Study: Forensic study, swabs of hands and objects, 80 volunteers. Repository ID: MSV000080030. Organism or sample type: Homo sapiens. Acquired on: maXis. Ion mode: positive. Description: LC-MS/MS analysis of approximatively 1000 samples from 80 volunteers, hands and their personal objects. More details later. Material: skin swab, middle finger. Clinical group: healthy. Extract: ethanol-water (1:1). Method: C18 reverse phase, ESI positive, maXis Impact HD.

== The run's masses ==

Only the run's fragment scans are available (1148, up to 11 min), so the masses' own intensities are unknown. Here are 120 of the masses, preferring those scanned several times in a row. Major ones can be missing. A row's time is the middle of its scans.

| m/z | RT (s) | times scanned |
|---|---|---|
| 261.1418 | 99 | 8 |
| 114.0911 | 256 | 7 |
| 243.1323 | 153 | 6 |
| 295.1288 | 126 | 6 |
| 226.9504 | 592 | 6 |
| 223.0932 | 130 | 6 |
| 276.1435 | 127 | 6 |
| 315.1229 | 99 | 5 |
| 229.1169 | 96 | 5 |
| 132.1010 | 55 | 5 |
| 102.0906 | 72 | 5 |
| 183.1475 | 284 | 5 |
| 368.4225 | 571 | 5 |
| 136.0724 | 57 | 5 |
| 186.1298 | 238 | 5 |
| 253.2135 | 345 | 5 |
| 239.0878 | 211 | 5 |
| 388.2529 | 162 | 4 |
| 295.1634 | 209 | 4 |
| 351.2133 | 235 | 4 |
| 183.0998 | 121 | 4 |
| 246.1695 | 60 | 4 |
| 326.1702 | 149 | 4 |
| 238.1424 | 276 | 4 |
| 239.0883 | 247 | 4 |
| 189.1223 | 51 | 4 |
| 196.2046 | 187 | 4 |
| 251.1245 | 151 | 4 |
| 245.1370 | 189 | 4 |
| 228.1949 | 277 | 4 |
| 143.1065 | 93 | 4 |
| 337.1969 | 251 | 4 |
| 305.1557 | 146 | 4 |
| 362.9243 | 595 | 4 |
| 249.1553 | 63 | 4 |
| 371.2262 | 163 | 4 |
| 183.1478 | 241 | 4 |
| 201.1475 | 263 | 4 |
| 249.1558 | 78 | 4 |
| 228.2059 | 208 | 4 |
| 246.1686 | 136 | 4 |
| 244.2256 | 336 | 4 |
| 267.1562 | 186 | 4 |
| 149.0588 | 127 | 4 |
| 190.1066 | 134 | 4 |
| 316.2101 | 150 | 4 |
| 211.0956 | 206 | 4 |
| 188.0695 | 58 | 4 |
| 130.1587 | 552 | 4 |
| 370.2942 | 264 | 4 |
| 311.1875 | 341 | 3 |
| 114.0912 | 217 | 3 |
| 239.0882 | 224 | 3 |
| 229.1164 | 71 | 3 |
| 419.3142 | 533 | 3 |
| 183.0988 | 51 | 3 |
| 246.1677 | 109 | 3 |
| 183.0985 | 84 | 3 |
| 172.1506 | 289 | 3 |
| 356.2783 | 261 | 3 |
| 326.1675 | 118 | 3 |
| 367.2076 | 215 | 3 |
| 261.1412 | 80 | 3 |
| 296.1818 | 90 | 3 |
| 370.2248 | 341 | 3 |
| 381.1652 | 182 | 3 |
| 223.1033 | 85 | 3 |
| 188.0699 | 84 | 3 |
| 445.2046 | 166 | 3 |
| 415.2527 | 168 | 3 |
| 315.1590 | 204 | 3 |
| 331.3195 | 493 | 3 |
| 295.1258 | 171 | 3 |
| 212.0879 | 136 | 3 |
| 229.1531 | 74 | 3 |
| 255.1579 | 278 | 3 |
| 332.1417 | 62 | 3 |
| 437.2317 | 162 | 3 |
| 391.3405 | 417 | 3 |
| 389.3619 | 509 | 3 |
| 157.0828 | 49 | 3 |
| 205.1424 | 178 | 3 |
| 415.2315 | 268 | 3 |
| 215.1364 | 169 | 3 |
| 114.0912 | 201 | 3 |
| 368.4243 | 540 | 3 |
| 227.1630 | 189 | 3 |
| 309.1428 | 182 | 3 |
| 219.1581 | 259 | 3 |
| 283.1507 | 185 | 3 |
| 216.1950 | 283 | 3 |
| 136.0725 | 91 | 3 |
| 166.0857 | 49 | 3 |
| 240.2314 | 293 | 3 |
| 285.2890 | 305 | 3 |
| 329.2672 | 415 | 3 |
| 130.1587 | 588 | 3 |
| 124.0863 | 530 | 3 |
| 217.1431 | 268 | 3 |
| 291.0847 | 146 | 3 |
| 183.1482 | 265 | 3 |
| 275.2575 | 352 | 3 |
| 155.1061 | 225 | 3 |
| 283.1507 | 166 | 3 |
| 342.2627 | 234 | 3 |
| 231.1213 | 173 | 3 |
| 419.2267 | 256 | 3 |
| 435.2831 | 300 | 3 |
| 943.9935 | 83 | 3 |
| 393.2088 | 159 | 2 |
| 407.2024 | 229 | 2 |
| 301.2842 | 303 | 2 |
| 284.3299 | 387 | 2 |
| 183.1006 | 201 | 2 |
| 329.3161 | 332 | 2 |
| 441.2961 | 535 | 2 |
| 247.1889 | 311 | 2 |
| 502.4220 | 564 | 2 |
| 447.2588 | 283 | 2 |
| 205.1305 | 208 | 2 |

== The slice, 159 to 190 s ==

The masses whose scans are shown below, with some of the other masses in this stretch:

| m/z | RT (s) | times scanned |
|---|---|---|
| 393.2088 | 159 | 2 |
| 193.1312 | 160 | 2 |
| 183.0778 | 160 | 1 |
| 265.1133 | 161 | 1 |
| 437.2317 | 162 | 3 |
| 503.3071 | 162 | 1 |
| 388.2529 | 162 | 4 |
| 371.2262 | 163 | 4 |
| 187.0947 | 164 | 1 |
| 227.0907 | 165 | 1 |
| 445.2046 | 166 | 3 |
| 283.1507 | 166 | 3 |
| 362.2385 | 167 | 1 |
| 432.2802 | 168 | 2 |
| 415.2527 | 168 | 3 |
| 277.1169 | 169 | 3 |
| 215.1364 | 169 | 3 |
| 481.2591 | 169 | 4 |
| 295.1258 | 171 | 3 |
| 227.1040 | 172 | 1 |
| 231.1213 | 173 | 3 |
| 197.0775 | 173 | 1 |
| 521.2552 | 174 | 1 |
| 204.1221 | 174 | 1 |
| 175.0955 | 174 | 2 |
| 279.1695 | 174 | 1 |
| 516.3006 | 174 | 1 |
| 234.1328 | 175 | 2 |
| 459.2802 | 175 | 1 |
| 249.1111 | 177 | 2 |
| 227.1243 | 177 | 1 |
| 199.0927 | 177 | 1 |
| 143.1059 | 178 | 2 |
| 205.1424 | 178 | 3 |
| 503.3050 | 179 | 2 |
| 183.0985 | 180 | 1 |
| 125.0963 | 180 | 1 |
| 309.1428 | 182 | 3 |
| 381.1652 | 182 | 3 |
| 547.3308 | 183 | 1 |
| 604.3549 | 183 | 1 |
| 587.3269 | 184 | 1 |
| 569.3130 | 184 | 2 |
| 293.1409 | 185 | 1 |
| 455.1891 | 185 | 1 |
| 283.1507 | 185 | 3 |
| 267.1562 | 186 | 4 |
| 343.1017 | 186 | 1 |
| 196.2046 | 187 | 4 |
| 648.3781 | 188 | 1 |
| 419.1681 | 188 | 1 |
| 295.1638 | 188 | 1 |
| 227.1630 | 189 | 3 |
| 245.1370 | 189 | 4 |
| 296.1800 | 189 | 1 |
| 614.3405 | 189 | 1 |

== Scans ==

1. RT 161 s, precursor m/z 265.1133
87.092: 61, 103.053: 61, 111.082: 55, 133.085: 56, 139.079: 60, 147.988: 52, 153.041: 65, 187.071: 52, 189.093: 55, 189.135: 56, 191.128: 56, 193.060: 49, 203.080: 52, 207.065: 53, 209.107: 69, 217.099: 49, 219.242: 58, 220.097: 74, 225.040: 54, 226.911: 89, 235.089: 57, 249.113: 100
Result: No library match. Formula: undetermined. Low-mass fragments fit 87.092 C4H11N2+.

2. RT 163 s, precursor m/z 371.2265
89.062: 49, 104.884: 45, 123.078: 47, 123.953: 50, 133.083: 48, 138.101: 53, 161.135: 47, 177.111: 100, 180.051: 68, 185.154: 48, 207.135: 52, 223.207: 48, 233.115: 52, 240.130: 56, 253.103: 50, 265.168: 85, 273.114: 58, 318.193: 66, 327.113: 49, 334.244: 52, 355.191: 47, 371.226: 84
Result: Best ion formula, uncertain: C16H35O9+. This scan alone may not settle the call. Much of the strong signal is not assigned to this ion.

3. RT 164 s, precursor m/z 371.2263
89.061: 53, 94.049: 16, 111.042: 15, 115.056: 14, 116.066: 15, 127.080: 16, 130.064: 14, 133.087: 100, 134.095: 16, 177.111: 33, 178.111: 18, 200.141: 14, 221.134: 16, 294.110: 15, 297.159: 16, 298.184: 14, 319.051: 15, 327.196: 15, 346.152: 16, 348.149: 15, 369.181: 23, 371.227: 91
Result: Composition C16H35O9+; not identified further. Much of the strong signal is not assigned to this ion.

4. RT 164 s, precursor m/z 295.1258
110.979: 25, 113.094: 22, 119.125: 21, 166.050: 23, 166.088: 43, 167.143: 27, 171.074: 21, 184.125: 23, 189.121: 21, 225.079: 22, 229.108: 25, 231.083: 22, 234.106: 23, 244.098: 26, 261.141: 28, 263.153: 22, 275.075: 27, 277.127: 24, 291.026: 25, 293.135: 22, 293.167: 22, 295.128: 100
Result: Best ion formula, uncertain: C14H19N2O5+. This scan alone may not settle the call. Much of the strong signal is not assigned to this ion.

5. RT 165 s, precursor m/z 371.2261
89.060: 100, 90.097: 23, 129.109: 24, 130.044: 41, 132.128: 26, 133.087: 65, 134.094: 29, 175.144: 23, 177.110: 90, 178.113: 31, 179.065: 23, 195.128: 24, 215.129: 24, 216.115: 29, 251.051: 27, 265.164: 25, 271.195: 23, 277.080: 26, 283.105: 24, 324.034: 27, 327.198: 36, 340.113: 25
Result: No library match. Formula: undetermined. Low-mass fragments fit 89.060 C4H9O2+. Commonly read as 89.060 (polyethylene glycol unit), though other structures fit.

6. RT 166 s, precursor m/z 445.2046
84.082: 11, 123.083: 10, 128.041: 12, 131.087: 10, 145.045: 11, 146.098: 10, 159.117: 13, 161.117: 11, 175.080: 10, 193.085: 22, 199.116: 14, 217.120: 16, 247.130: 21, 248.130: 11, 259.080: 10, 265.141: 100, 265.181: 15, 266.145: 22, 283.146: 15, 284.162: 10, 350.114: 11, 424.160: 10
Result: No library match. Formula: undetermined. Losses from the precursor: C6H12O6 to 265.141. Low-mass fragments fit 161.117 C8H17O3+, 159.117 C12H15+, 84.082 C5H10N+.

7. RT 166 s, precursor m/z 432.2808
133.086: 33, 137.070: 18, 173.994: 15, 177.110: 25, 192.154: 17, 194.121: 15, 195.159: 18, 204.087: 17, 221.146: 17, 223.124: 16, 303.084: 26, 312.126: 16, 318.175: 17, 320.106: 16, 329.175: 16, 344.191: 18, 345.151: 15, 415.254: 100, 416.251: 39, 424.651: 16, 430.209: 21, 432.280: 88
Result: Best ion formula, uncertain: C18H42NO10+. This scan alone may not settle the call. Much of the strong signal is not assigned to this ion.

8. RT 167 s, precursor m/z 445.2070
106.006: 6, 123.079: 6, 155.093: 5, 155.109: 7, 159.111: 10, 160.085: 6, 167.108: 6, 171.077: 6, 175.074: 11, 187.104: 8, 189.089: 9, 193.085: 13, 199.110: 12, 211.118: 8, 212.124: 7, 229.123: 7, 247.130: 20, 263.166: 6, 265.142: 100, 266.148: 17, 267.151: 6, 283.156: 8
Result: Best ion formula, uncertain: C21H33O10+. This scan alone may not settle the call. Confidence 0.81.
Annotated peaks:
  m/z 265.142 C15H21O4+
  m/z 247.130 C15H19O3+
  m/z 229.123 C15H17O2+
  m/z 211.118 C8H19O6+
  m/z 193.085 C11H13O3+
  m/z 189.089 C12H13O2+
  m/z 175.074 C11H11O2+
Structure candidates for C21H32O10 [M+H]+, most likely first:
  dihydrophaseic acid 4-O-glucoside, CC(C=CC1(O)C2(C)COC1(C)CC(OC1OC(CO)C(O)C(O)C1O)C2)=CC(=O)O 0.13
  something else 0.87

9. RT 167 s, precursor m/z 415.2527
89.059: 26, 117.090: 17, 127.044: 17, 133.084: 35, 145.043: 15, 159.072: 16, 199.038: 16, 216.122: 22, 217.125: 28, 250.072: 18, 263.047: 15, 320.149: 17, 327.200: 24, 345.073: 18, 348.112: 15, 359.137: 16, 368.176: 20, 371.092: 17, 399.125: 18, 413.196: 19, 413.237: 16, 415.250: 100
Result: Best ion formula, uncertain: C18H39O10+. Much of the strong signal is not assigned to this ion.

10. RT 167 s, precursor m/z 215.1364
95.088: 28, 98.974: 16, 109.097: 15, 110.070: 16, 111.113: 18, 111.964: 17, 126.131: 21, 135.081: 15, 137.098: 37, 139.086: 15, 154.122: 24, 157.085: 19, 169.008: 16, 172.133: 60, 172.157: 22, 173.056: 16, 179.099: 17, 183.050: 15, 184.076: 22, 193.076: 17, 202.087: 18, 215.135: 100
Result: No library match. Formula: undetermined.

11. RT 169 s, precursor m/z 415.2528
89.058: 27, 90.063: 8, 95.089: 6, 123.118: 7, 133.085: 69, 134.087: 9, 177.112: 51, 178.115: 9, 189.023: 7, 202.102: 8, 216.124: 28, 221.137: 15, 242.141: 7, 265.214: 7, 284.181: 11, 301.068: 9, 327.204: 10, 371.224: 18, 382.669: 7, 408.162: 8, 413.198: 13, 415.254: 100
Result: Likely Nonaethylene glycol, OCCOCCOCCOCCOCCOCCOCCOCCOCCO (C18H38O10, [M+H]+). Confidence 0.83.
Annotated peaks:
  m/z 415.254 C18H39O10+ (precursor)
  m/z 371.224 C16H35O9+
  m/z 265.214 C17H29O2+
  m/z 221.137 C10H21O5+
  m/z 177.112 C8H17O4+
  m/z 133.085 C6H13O3+
Structure candidates for C18H38O10 [M+H]+, most likely first:
  Nonaethylene glycol, OCCOCCOCCOCCOCCOCCOCCOCCOCCO 0.83
  OCCOCCOCCOCC(COCCO)COCCOCCOCCO 0.04
  COCOCOCCCOCOCCCOCOCCCOCCOCCO 0.03
  something else 0.10

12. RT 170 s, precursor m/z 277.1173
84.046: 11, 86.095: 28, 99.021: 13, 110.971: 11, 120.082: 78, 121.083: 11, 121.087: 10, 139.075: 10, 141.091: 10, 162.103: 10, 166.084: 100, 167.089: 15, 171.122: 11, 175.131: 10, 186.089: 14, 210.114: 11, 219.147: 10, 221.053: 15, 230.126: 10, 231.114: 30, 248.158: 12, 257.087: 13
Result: Composition C14H17N2O4+; not identified further. This scan alone may not settle the call. Much of the strong signal is not assigned to this ion.

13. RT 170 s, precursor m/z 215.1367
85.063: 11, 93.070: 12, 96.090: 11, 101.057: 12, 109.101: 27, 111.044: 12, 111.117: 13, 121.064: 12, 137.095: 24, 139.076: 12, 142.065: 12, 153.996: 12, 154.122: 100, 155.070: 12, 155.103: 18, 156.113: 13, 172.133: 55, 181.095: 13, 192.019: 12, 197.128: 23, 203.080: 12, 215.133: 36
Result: Ion C10H19N2O3+, likely [M+H]+ of C10H18N2O3; structure open. This scan alone may not settle the call. Confidence 0.85.
Annotated peaks:
  m/z 197.128 C10H17N2O2+
  m/z 172.133 C9H18NO2+
  m/z 155.070 C8H11O3+
  m/z 154.122 C9H16NO+
  m/z 139.076 C8H11O2+
  m/z 137.095 C9H13O+
  m/z 121.064 C8H9O+
  m/z 111.117 C8H15+
  m/z 111.044 C6H7O2+
  m/z 109.101 C8H13+
  m/z 93.070 C7H9+
Structure candidates for C10H18N2O3 [M+H]+, most likely first:
  Dethiobiotin, CC1NC(=O)NC1CCCCCC(=O)O 0.32
  2-[1-[(carbamoylamino)methyl]cyclohexyl]acetic acid, NC(=O)NCC1(CC(=O)O)CCCCC1 0.13
  something else 0.55

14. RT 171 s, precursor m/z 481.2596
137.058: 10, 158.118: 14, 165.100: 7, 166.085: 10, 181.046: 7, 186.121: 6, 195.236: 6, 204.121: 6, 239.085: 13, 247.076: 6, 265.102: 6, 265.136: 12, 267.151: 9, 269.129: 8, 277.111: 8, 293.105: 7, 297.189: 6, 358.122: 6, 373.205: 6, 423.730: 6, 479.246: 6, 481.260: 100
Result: Best ion formula, uncertain: C20H42NaO11+. Another ion of the same compound would help confirm this.

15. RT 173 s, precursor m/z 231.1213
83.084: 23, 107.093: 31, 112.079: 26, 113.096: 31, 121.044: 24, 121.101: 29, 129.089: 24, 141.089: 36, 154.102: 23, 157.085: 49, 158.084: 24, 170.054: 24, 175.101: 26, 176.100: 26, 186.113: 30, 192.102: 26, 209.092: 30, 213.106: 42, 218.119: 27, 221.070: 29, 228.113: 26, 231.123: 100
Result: Best ion formula, uncertain: C11H19O5+. This scan alone may not settle the call. Much of the strong signal is not assigned to this ion.

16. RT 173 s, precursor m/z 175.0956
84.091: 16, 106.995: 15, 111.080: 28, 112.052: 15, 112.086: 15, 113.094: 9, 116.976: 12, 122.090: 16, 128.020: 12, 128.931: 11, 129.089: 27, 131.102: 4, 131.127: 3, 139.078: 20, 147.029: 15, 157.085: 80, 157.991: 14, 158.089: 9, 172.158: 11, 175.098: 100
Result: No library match. Formula: undetermined. Losses from the precursor: H2O to 157.085, CH2O2 + H2O to 111.080.

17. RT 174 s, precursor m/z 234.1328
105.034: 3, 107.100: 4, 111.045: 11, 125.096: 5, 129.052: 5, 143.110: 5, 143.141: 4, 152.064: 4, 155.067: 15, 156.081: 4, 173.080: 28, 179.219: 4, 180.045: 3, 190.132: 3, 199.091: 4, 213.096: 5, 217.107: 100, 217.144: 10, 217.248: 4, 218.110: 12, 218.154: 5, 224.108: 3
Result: Composition C10H20NO5+; not identified further. Confidence 0.99.
Annotated peaks:
  m/z 217.107 C10H17O5+
  m/z 173.080 C8H13O4+
  m/z 125.096 C8H13O+

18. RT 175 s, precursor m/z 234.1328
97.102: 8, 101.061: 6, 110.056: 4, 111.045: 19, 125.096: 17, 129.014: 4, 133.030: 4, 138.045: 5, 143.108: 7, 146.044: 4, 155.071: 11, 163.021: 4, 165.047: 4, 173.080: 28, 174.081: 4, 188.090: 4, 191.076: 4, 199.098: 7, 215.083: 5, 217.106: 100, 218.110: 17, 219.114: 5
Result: Composition C10H20NO5+; not identified further. Confidence 0.99.
Annotated peaks:
  m/z 217.106 C10H17O5+
  m/z 173.080 C8H13O4+
  m/z 146.044 C5H8NO4+
  m/z 125.096 C8H13O+
  m/z 111.045 C6H7O2+
  m/z 97.102 C7H13+

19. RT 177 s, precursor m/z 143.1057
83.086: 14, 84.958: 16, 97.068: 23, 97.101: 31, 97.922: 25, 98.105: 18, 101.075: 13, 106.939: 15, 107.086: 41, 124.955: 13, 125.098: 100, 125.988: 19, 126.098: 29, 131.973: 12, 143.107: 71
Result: Ion C8H15O2+, likely [M+H]+ of C8H14O2; structure open.

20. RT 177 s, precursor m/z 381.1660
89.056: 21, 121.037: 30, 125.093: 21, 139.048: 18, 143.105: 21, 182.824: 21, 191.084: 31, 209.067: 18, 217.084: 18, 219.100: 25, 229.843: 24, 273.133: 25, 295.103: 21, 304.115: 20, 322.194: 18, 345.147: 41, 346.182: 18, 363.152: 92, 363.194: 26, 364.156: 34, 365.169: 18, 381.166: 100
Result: Best ion formula, uncertain: C21H26NaO5+. This scan alone may not settle the call.

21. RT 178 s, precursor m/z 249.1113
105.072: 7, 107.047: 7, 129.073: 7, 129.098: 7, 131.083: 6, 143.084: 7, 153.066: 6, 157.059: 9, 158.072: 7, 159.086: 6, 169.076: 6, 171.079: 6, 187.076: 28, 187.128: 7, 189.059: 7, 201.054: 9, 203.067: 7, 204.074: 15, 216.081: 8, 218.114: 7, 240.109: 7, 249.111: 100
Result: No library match. Formula: undetermined.

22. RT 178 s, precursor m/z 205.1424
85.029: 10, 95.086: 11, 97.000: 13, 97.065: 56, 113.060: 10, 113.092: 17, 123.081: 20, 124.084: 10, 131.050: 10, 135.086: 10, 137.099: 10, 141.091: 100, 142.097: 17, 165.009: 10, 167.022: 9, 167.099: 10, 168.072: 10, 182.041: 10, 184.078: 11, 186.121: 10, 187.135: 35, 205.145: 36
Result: Composition C10H21O4+; not identified further. Confidence 0.93.
Annotated peaks:
  m/z 141.091 C8H13O2+
  m/z 97.065 C6H9O+
  m/z 95.086 C7H11+
  m/z 85.029 C4H5O2+

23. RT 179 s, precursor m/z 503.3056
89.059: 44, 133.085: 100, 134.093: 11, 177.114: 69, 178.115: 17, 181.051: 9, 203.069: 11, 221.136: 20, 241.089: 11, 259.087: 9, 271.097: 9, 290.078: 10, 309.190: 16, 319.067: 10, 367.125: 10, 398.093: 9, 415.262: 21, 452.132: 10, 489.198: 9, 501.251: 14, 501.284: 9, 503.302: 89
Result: Likely undecaethylene glycol, OCCOCCOCCOCCOCCOCCOCCOCCOCCOCCOCCO (C22H46O12, [M+H]+). Confidence 0.85. Likely class: Organooxygen compounds.
Annotated peaks:
  m/z 503.302 C22H47O12+ (precursor)
  m/z 309.190 C14H29O7+
  m/z 203.069 C12H11O3+
  m/z 133.085 C6H13O3+
  m/z 89.059 C4H9O2+
Structure candidates for C22H46O12 [M+H]+, most likely first:
  undecaethylene glycol, OCCOCCOCCOCCOCCOCCOCCOCCOCCOCCOCCO 0.85
  something else 0.15

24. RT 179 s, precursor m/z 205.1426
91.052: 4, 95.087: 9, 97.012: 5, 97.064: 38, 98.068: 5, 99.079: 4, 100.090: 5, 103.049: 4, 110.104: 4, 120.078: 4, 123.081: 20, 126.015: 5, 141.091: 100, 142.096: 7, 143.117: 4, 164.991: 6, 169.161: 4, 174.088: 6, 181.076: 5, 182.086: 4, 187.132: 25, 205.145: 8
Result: Composition C10H21O4+; not identified further. This scan alone may not settle the call. Confidence 0.96.
Annotated peaks:
  m/z 187.132 C10H19O3+
  m/z 141.091 C8H13O2+
  m/z 123.081 C8H11O+
  m/z 97.064 C6H9O+

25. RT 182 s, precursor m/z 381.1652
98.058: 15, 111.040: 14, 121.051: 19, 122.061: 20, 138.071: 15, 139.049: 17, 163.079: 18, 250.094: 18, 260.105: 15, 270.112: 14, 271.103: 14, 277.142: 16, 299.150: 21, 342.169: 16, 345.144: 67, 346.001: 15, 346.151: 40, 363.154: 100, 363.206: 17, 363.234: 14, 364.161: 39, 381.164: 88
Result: Best ion formula, uncertain: C21H26NaO5+. This scan alone may not settle the call.

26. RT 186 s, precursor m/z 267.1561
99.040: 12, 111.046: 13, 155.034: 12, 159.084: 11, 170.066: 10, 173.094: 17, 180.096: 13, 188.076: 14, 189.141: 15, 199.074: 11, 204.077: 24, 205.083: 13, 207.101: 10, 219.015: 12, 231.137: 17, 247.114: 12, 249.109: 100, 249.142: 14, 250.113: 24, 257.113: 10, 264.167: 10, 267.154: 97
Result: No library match. Formula: undetermined.

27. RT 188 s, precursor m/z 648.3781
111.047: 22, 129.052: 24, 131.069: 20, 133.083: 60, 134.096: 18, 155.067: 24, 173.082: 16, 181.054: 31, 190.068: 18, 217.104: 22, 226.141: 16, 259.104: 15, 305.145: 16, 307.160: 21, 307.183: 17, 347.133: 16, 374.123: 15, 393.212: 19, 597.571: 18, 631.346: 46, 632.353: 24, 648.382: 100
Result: Best ion formula, uncertain: C28H58NO15+. This spectrum alone may not be enough to confirm it.

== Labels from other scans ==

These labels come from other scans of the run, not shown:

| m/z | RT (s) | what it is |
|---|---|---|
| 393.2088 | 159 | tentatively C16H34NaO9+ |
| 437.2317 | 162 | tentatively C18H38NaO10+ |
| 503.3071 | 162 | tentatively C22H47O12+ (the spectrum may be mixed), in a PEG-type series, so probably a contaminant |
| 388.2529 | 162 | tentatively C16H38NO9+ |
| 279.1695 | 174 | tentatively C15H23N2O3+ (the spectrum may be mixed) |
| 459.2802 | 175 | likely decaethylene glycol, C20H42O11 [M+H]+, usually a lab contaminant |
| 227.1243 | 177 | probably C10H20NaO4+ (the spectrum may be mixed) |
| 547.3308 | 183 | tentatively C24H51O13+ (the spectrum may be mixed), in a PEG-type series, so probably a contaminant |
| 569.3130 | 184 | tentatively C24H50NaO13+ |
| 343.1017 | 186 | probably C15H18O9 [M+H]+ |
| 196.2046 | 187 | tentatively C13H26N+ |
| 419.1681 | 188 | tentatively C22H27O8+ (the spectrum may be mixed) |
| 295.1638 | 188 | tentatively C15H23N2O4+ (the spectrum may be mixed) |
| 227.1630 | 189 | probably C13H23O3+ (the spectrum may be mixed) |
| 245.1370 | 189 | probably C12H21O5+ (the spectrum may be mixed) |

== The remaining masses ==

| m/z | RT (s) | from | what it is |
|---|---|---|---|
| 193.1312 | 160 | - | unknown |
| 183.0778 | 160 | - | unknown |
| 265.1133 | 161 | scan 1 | unknown |
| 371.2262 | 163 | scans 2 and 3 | tentatively C16H35O9+ (the spectrum may be mixed), in a PEG-type series, so probably a contaminant |
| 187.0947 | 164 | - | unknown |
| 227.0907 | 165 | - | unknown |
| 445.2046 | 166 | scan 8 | tentatively C21H33O10+ |
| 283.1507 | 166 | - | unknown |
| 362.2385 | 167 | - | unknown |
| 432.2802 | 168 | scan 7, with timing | probably [M+NH4]+ of the molecule that gives 415.2527 (likely Nonaethylene glycol), usually a lab contaminant |
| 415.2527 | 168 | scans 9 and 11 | likely Nonaethylene glycol, C18H38O10 [M+H]+, usually a lab contaminant |
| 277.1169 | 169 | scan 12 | probably C14H17N2O4+ (the spectrum may be mixed) |
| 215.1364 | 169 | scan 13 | probably C10H18N2O3 [M+H]+ |
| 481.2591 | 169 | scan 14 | tentatively C20H42NaO11+ |
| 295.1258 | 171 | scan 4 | tentatively C14H19N2O5+ (the spectrum may be mixed) |
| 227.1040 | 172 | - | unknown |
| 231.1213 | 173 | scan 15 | tentatively C11H19O5+ (the spectrum may be mixed) |
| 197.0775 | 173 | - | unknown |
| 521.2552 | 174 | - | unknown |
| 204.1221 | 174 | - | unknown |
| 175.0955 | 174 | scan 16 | unknown |
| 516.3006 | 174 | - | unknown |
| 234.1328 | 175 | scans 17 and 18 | C10H20NO5+ |
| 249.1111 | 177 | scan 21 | unknown |
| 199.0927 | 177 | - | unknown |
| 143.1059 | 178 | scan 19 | probably C8H14O2 [M+H]+ |
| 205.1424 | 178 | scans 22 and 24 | C10H21O4+ |
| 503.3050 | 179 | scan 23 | likely undecaethylene glycol, C22H46O12 [M+H]+, usually a lab contaminant |
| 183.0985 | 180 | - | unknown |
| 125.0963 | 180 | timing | probably [M+H-H2O]+ of the molecule that gives 143.1059 (C8H14O2) |
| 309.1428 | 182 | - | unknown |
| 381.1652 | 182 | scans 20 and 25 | tentatively C21H26NaO5+ |
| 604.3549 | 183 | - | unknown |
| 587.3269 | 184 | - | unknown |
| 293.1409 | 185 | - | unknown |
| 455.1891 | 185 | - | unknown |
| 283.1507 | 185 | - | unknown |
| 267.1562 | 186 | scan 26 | unknown |
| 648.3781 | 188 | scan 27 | tentatively C28H58NO15+ |
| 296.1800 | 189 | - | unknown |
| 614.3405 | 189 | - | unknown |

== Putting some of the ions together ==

- At 168 s, 2 masses probably come from one molecule, likely Nonaethylene glycol (C18H38O10), usually a lab contaminant: 415.2527 [M+H]+ and 432.2802 [M+NH4]+.
- At 178 s, 2 masses probably come from one molecule, C8H14O2: 143.1059 [M+H]+ and 125.0963 [M+H-H2O]+.